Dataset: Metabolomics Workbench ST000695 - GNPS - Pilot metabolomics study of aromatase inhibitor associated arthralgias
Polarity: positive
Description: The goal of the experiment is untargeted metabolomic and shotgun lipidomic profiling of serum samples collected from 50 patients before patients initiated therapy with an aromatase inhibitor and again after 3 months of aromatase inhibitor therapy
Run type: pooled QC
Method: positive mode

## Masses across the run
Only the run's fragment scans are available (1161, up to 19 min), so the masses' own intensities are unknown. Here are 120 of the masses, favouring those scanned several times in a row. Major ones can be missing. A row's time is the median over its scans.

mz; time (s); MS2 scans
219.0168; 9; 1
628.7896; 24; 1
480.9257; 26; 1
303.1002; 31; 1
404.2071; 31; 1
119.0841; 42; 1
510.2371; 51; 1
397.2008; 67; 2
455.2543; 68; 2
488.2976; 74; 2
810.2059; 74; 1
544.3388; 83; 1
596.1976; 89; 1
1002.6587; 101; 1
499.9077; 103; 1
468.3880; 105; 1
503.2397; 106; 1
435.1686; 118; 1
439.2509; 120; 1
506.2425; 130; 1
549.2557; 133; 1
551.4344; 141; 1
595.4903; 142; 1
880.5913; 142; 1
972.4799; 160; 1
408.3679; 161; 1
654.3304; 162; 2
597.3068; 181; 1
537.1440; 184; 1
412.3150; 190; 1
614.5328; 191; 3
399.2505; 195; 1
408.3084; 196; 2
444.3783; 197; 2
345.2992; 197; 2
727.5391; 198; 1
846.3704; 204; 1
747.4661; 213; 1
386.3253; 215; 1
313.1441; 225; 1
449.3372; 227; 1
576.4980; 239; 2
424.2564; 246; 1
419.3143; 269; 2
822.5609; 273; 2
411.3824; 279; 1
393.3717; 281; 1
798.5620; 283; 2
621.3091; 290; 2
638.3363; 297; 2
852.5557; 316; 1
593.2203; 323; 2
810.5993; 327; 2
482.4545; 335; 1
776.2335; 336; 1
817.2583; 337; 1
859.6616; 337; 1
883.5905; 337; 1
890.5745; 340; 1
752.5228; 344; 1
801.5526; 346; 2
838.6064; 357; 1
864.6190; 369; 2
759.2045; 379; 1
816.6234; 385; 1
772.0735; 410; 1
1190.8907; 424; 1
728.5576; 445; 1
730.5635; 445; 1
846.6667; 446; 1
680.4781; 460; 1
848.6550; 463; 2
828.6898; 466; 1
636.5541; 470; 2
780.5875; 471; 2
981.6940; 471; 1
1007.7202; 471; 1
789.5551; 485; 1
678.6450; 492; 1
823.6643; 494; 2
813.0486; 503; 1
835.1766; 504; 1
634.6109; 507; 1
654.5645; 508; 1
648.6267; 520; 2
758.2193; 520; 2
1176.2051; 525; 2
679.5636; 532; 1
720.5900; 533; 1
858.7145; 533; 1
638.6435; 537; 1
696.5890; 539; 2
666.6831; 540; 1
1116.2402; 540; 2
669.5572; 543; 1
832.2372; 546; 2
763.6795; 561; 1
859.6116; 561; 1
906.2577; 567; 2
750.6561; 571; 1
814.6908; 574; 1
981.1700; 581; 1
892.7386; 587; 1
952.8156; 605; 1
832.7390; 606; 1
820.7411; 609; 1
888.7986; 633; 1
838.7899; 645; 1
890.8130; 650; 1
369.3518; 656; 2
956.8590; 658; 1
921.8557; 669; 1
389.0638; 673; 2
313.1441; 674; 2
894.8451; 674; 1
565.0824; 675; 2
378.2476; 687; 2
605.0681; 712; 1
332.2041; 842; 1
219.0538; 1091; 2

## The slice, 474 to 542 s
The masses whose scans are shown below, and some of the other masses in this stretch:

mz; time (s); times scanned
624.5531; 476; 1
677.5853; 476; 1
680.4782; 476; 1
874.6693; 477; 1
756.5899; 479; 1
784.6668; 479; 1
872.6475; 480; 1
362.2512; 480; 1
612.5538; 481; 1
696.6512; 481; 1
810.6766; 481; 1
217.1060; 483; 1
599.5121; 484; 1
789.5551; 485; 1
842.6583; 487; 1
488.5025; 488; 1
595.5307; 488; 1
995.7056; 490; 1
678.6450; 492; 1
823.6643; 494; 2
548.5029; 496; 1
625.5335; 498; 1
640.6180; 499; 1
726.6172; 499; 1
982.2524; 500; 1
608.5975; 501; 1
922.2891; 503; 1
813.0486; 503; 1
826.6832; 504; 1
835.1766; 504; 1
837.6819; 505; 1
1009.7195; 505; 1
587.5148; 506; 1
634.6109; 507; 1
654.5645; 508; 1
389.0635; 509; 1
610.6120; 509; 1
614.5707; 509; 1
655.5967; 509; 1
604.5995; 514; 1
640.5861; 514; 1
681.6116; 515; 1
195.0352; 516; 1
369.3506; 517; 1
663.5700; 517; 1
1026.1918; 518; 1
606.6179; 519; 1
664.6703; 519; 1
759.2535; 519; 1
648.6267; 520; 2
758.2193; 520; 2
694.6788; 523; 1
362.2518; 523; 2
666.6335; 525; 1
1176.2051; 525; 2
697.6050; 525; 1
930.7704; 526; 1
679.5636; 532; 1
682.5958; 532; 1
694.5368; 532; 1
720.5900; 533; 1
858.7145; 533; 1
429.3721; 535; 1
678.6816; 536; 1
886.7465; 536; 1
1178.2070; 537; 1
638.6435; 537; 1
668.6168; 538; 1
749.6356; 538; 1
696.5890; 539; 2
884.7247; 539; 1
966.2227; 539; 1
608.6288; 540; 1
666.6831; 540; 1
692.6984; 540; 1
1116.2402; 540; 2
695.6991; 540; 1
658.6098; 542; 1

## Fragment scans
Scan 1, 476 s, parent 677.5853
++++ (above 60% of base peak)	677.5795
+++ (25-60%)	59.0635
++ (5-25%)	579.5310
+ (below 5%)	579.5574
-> Best ion formula, uncertain: C41H77N2O5+. Another ion of the same compound would help confirm this.

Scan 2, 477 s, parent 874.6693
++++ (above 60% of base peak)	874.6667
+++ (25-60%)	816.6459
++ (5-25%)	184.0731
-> Best ion formula, uncertain: C52H93NO7P+.
Peak assignments: 184.0731 = C5H15NO4P+ | 816.6459 = C50H89O6P+• | 874.6667 = C52H93NO7P+ precursor

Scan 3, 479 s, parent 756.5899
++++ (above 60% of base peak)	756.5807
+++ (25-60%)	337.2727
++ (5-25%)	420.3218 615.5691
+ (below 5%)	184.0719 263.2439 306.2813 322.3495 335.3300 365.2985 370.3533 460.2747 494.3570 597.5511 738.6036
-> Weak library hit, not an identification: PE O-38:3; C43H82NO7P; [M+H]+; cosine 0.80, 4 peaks. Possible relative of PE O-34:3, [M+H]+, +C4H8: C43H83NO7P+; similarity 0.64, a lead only. No confident formula. Mass differences fit C2H8NO4P to 615.5691.

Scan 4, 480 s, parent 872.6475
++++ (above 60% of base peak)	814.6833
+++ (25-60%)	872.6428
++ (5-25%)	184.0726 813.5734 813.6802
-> Composition C50H92NNaO7P+; not identified further. Much of the strong signal is not assigned to this ion.

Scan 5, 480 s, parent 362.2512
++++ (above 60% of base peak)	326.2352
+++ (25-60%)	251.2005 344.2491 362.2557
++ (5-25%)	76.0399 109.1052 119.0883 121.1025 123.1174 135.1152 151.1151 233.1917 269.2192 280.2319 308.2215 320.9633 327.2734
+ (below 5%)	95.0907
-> Ion C18H36NO6+, likely [M+H]+ of C18H35NO6; structure open. Likely class: Carboxylic acids and derivatives. This scan alone may not settle the call.
Structure candidates for C18H35NO6 [M+H]+, most likely first: 0.17 O=C(O)CNC(=O)CCCCCCCC(O)C(O)CCCCCCO (in silico) | 0.83 not listed
Peak assignments: 76.0399 = C2H6NO2+ | 123.1174 = C9H15+ | 233.1917 = C16H25O+ | 251.2005 = C16H27O2+ | 308.2215 = C18H30NO3+ loss of 3 H2O | 326.2352 = C18H32NO4+ loss of 2 H2O | 362.2557 = C18H36NO6+ precursor

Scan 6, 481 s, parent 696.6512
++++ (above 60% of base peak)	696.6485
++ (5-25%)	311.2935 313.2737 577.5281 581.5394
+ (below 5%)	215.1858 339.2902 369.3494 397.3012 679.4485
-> Best ion formula, uncertain: C43H86NO5+.
Structure candidates, most likely first: 0.41 2-hydroxyethyl-methyl-bis(2-octadecanoyloxyethyl)azanium, CCCCCCCCCCCCCCCCCC(=O)OCC[N+](C)(CCO)CCOC(=O)CCCCCCCCCCCCCCCCC as [M]+ | 0.04 CCCCCCCCCCCCCCCCCC(=O)OCCN(CCCO)CCOC(=O)CCCCCCCCCCCCCCCCC as [M+H]+ | 0.55 not listed
Peak assignments: 311.2935 = C20H39O2+ | 313.2737 = C19H37O3+ | 339.2902 = C21H39O3+ | 369.3494 = C27H45+ | 696.6485 = C43H86NO5+ precursor

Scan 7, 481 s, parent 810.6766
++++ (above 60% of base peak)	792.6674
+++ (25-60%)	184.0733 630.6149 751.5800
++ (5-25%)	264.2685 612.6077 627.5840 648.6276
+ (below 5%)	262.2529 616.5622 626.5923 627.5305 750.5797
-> Tentatively the lipid HexCer 42:2;O2 (C48H91NO8, [M+H]+).
Peak assignments: 264.2685 = C18H34N+ | 612.6077 = C42H78NO+ | 630.6149 = C42H80NO2+ | 648.6276 = C42H82NO3+ | 792.6674 = C48H90NO7+ loss of H2O

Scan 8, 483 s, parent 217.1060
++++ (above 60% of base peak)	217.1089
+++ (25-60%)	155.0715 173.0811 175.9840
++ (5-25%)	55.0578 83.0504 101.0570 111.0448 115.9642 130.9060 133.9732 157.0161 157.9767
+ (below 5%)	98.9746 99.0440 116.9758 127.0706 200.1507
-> [M+H]+ of C10H16O5; probably Lactone G (AA-DEG), O=C1CCCCC(=O)OCCOCCO1 or a near isomer.

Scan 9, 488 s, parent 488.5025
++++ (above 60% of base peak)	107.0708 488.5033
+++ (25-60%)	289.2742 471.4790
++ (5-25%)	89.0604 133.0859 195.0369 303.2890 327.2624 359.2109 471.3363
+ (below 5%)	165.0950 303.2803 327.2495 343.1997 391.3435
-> Ion C30H66NO3+, likely [M+NH4]+ of C30H62O3; structure open. Likely class: Organooxygen compounds.
Structure candidates for C30H62O3 [M+NH4]+, most likely first: 0.22 1-[2-(2-tridecoxyethoxy)ethoxy]tridecane, CCCCCCCCCCCCCOCCOCCOCCCCCCCCCCCCC | 0.09 1-[2-(2-dodecoxyethoxy)ethoxy]tetradecane, CCCCCCCCCCCCCCOCCOCCOCCCCCCCCCCCC | 0.04 CCCCCCCCCCCCCCCCCCCCCCCCCCOCCOCCO (in silico) | 0.65 not listed
Peak assignments: 107.0708 = C4H11O3+ | 289.2742 = C17H37O3+ | 303.2890 = C18H39O3+ | 471.4790 = C30H63O3+ loss of NH3 | 488.5033 = C30H66NO3+ precursor

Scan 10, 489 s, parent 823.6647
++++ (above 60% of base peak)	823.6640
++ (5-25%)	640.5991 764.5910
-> [M+Na]+ of SM 41:1;O2, C46H93N2O6P.
Peak assignments: 764.5910 = C43H84NNaO6P+ loss of C3H9N | 823.6640 = C46H93N2NaO6P+ precursor

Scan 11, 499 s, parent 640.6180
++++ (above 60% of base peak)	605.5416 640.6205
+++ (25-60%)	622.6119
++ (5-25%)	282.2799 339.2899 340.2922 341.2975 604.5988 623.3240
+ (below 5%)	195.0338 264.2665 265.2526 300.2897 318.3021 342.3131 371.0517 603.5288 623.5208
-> Composition C40H82NO4+; not identified further.

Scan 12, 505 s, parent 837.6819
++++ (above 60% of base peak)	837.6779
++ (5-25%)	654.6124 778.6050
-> Probably SM 42:1;O2, C47H95N2O6P, as [M+Na]+.
Peak assignments: 778.6050 = C44H86NNaO6P+ loss of C3H9N | 837.6779 = C47H95N2NaO6P+ precursor

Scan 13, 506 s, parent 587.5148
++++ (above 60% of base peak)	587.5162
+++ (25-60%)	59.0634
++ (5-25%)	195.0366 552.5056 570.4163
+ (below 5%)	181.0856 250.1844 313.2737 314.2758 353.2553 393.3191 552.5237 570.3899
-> Best ion formula, uncertain: C37H67N2O3+. Another ion of the same compound would help confirm this.

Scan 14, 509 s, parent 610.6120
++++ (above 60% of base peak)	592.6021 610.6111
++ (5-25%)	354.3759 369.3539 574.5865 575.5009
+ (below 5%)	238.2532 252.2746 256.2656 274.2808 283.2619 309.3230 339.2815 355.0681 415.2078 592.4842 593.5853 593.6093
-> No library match. Formula candidates: C39H80NO3+ 0.91. Top candidate: [M+H]+ of C39H79NO3. If C39H80NO3+: fragments: 593.5853 C39H77O3+, 592.6021 C39H78NO2+, 354.3759 C23H48NO+, 256.2656 C16H34NO+, 238.2532 C16H32N+. Mass differences fit H2O to 592.6021.

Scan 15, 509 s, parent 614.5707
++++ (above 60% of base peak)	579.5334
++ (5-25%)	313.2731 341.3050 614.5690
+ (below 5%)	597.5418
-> Ion C37H76NO5+, likely [M+NH4]+ of C37H72O5; structure open. Likely class: Glycerolipids.
Peak assignments: 313.2731 = C19H37O3+ | 341.3050 = C21H41O3+ | 579.5334 = C37H71O4+ loss of H2O + NH3 | 614.5690 = C37H76NO5+ precursor

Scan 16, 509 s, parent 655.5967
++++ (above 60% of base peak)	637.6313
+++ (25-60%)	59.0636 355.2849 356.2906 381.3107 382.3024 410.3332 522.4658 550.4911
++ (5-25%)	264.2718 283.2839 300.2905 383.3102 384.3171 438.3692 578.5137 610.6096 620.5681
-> Composition C39H79N2O5+; not identified further. Another ion of the same compound would help confirm this.

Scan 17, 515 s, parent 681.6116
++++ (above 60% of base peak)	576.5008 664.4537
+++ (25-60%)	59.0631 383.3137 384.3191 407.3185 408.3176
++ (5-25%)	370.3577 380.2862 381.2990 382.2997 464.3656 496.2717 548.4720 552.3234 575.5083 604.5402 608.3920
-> Composition C41H81N2O5+; not identified further. Another ion of the same compound would help confirm this.

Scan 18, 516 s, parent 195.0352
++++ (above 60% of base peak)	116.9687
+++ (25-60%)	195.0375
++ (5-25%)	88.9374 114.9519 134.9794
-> Likely inorganic or metal-containing ion.

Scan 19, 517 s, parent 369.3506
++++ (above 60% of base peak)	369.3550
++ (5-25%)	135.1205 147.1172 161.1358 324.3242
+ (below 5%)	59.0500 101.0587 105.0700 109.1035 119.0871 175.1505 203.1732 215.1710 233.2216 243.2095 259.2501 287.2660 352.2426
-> Best ion formula, uncertain: C27H45+. Possibly formed in the source.

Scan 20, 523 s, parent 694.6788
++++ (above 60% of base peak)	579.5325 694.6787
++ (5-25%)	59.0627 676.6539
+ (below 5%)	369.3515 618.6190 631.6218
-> Likely inorganic or metal-containing ion.

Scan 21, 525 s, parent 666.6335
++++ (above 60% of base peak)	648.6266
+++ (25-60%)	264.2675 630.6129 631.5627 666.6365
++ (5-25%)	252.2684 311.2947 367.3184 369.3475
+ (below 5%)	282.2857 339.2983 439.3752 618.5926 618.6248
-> Ion C42H84NO4+, likely [M+H]+ of C42H83NO4; structure open. Likely class: Sphingolipids. This scan alone may not settle the call.
Peak assignments: 252.2684 = C17H34N+ | 264.2675 = C18H34N+ | 311.2947 = C20H39O2+ | 367.3184 = C23H43O3+ | 648.6266 = C42H82NO3+ loss of H2O | 666.6365 = C42H84NO4+ precursor

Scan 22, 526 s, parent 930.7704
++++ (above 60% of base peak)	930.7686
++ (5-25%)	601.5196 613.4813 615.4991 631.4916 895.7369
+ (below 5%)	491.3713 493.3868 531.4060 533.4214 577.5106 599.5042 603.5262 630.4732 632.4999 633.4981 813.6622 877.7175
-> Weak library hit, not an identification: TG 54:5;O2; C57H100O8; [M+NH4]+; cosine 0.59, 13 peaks. No confident formula. Mass differences fit H2O + NH3 to 895.7369.

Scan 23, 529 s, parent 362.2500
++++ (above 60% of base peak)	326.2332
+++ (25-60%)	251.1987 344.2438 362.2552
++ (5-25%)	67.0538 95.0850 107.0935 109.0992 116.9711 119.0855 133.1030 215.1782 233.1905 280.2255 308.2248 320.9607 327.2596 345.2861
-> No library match. No confident formula. Fragments with one fitting formula: 119.0855 C9H11+, 95.0850 C7H11+, 67.0538 C5H7+.

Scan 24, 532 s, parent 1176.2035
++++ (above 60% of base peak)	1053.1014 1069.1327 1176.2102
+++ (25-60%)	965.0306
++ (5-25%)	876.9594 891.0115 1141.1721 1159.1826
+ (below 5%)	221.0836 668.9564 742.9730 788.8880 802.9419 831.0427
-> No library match. No confident formula. Mass differences fit NH3 to 1159.1826, H2O + NH3 to 1141.1721.

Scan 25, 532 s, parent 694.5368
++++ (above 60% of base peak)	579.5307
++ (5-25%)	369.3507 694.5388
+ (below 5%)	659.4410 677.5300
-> Best ion formula, uncertain: C39H77KNO6+. Another ion of the same compound would help confirm this.

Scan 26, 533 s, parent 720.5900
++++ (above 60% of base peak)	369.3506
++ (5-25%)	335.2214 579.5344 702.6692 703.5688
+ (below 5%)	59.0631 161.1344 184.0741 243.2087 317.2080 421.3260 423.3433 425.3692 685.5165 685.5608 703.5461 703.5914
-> Tentatively CCCCCC(O)C=CC1C(=O)C=CC1CC=CCCCC(=O)OC1CCC2(C)C(=CCC3C2CCC2(C)C(C(C)CCCC(C)C)CCC32)C1 (C47H74O4, [M+NH4]+). Likely class: Steroids and steroid derivatives.
Structure candidates for C47H74O4 [M+NH4]+, most likely first: 0.60 CCCCCC(O)C=CC1C(=O)C=CC1CC=CCCCC(=O)OC1CCC2(C)C(=CCC3C2CCC2(C)C(C(C)CCCC(C)C)CCC32)C1 | 0.40 not listed
Peak assignments: 335.2214 = C20H31O4+ | 369.3506 = C27H45+ | 579.5344 = C37H71O4+ | 703.5688 = C47H75O4+ loss of NH3

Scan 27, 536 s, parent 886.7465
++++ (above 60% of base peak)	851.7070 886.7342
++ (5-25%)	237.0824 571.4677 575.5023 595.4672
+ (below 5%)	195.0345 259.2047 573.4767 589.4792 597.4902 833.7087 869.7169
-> Composition C55H100NO7+; not identified further.

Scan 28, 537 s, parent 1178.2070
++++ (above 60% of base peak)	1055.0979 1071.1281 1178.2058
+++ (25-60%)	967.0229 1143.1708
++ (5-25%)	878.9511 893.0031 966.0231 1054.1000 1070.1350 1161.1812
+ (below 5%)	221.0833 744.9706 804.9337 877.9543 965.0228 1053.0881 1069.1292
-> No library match. No confident formula. Mass differences fit NH3 to 1161.1812, H2O + NH3 to 1143.1708.

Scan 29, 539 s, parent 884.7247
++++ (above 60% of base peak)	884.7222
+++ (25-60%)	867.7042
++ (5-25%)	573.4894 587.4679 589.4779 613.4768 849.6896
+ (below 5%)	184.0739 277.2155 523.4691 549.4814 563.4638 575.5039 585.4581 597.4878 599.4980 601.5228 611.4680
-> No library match. No confident formula. Mass differences fit NH3 to 867.7042, H2O + NH3 to 849.6896.

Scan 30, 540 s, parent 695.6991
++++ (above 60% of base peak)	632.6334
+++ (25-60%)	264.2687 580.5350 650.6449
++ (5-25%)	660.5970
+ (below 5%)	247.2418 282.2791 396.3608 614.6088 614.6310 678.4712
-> Best ion formula, uncertain: C44H91N2O3+.
Peak assignments: 264.2687 = C18H34N+ | 282.2791 = C18H36NO+ | 632.6334 = C42H82NO2+ | 650.6449 = C42H84NO3+ loss of C2H7N

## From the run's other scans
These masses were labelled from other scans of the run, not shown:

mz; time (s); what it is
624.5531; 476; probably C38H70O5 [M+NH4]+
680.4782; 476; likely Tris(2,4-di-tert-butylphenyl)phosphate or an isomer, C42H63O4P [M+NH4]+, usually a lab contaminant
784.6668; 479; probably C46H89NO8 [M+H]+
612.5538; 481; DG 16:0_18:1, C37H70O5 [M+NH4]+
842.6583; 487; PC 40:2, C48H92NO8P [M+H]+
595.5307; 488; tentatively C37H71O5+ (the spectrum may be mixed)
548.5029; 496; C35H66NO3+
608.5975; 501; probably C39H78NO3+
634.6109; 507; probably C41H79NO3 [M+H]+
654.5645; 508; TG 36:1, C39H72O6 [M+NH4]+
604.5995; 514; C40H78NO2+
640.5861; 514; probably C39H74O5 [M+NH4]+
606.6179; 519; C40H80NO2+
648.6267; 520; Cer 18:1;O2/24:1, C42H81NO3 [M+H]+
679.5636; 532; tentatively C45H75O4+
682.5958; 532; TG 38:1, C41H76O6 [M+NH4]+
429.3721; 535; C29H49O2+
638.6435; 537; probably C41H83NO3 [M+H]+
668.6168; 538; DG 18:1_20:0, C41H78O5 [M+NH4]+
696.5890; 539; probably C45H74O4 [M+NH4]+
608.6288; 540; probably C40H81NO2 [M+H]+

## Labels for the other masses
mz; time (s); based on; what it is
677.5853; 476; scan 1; tentatively C41H77N2O5+
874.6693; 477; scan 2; tentatively C52H93NO7P+
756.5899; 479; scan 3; not assigned
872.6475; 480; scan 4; probably C50H92NNaO7P+ (the spectrum may be mixed)
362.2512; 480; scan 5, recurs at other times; probably C18H35NO6 [M+H]+ (perhaps background, or a peak's tail)
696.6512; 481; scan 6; tentatively C43H86NO5+
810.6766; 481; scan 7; tentatively HexCer 42:2;O2, C48H91NO8 [M+H]+
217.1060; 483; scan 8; likely Lactone G (AA-DEG) or an isomer, C10H16O5 [M+H]+, usually a lab contaminant
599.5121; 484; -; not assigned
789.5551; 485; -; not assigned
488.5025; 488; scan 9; probably C30H62O3 [M+NH4]+
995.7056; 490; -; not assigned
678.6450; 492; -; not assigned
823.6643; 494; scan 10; SM 41:1;O2, C46H93N2O6P [M+Na]+
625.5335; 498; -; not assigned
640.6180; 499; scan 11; probably C40H82NO4+
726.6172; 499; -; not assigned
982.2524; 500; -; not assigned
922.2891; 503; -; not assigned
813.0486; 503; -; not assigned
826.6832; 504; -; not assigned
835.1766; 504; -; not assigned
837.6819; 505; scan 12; likely SM 42:1;O2, C47H95N2O6P [M+Na]+
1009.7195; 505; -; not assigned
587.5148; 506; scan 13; tentatively C37H67N2O3+
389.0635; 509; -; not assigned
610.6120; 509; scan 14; not assigned
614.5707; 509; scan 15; probably C37H72O5 [M+NH4]+
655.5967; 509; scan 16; probably C39H79N2O5+
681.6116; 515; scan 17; probably C41H81N2O5+
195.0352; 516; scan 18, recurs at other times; probably an inorganic or metal-containing ion (perhaps background, or a peak's tail)
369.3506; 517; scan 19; tentatively C27H45+
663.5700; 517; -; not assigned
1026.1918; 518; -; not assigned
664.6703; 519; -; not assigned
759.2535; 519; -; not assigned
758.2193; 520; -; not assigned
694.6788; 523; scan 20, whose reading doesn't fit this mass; not assigned
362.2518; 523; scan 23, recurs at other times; not assigned (perhaps background, or a peak's tail)
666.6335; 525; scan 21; probably C42H83NO4 [M+H]+
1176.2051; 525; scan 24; not assigned
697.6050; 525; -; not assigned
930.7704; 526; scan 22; not assigned
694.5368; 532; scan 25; tentatively C39H77KNO6+
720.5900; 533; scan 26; tentatively CCCCCC(O)C=CC1C(=O)C=CC1CC=CCCCC(=O)OC1CCC2(C)C(=CCC3C2CCC2(C)C(C(C)CCCC(C)C)CCC32)C1, C47H74O4 [M+NH4]+
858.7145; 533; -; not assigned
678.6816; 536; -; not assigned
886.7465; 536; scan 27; probably C55H100NO7+
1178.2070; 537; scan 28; not assigned
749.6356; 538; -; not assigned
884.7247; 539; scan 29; not assigned
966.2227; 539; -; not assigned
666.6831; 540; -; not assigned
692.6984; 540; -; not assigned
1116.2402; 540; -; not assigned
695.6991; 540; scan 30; tentatively C44H91N2O3+
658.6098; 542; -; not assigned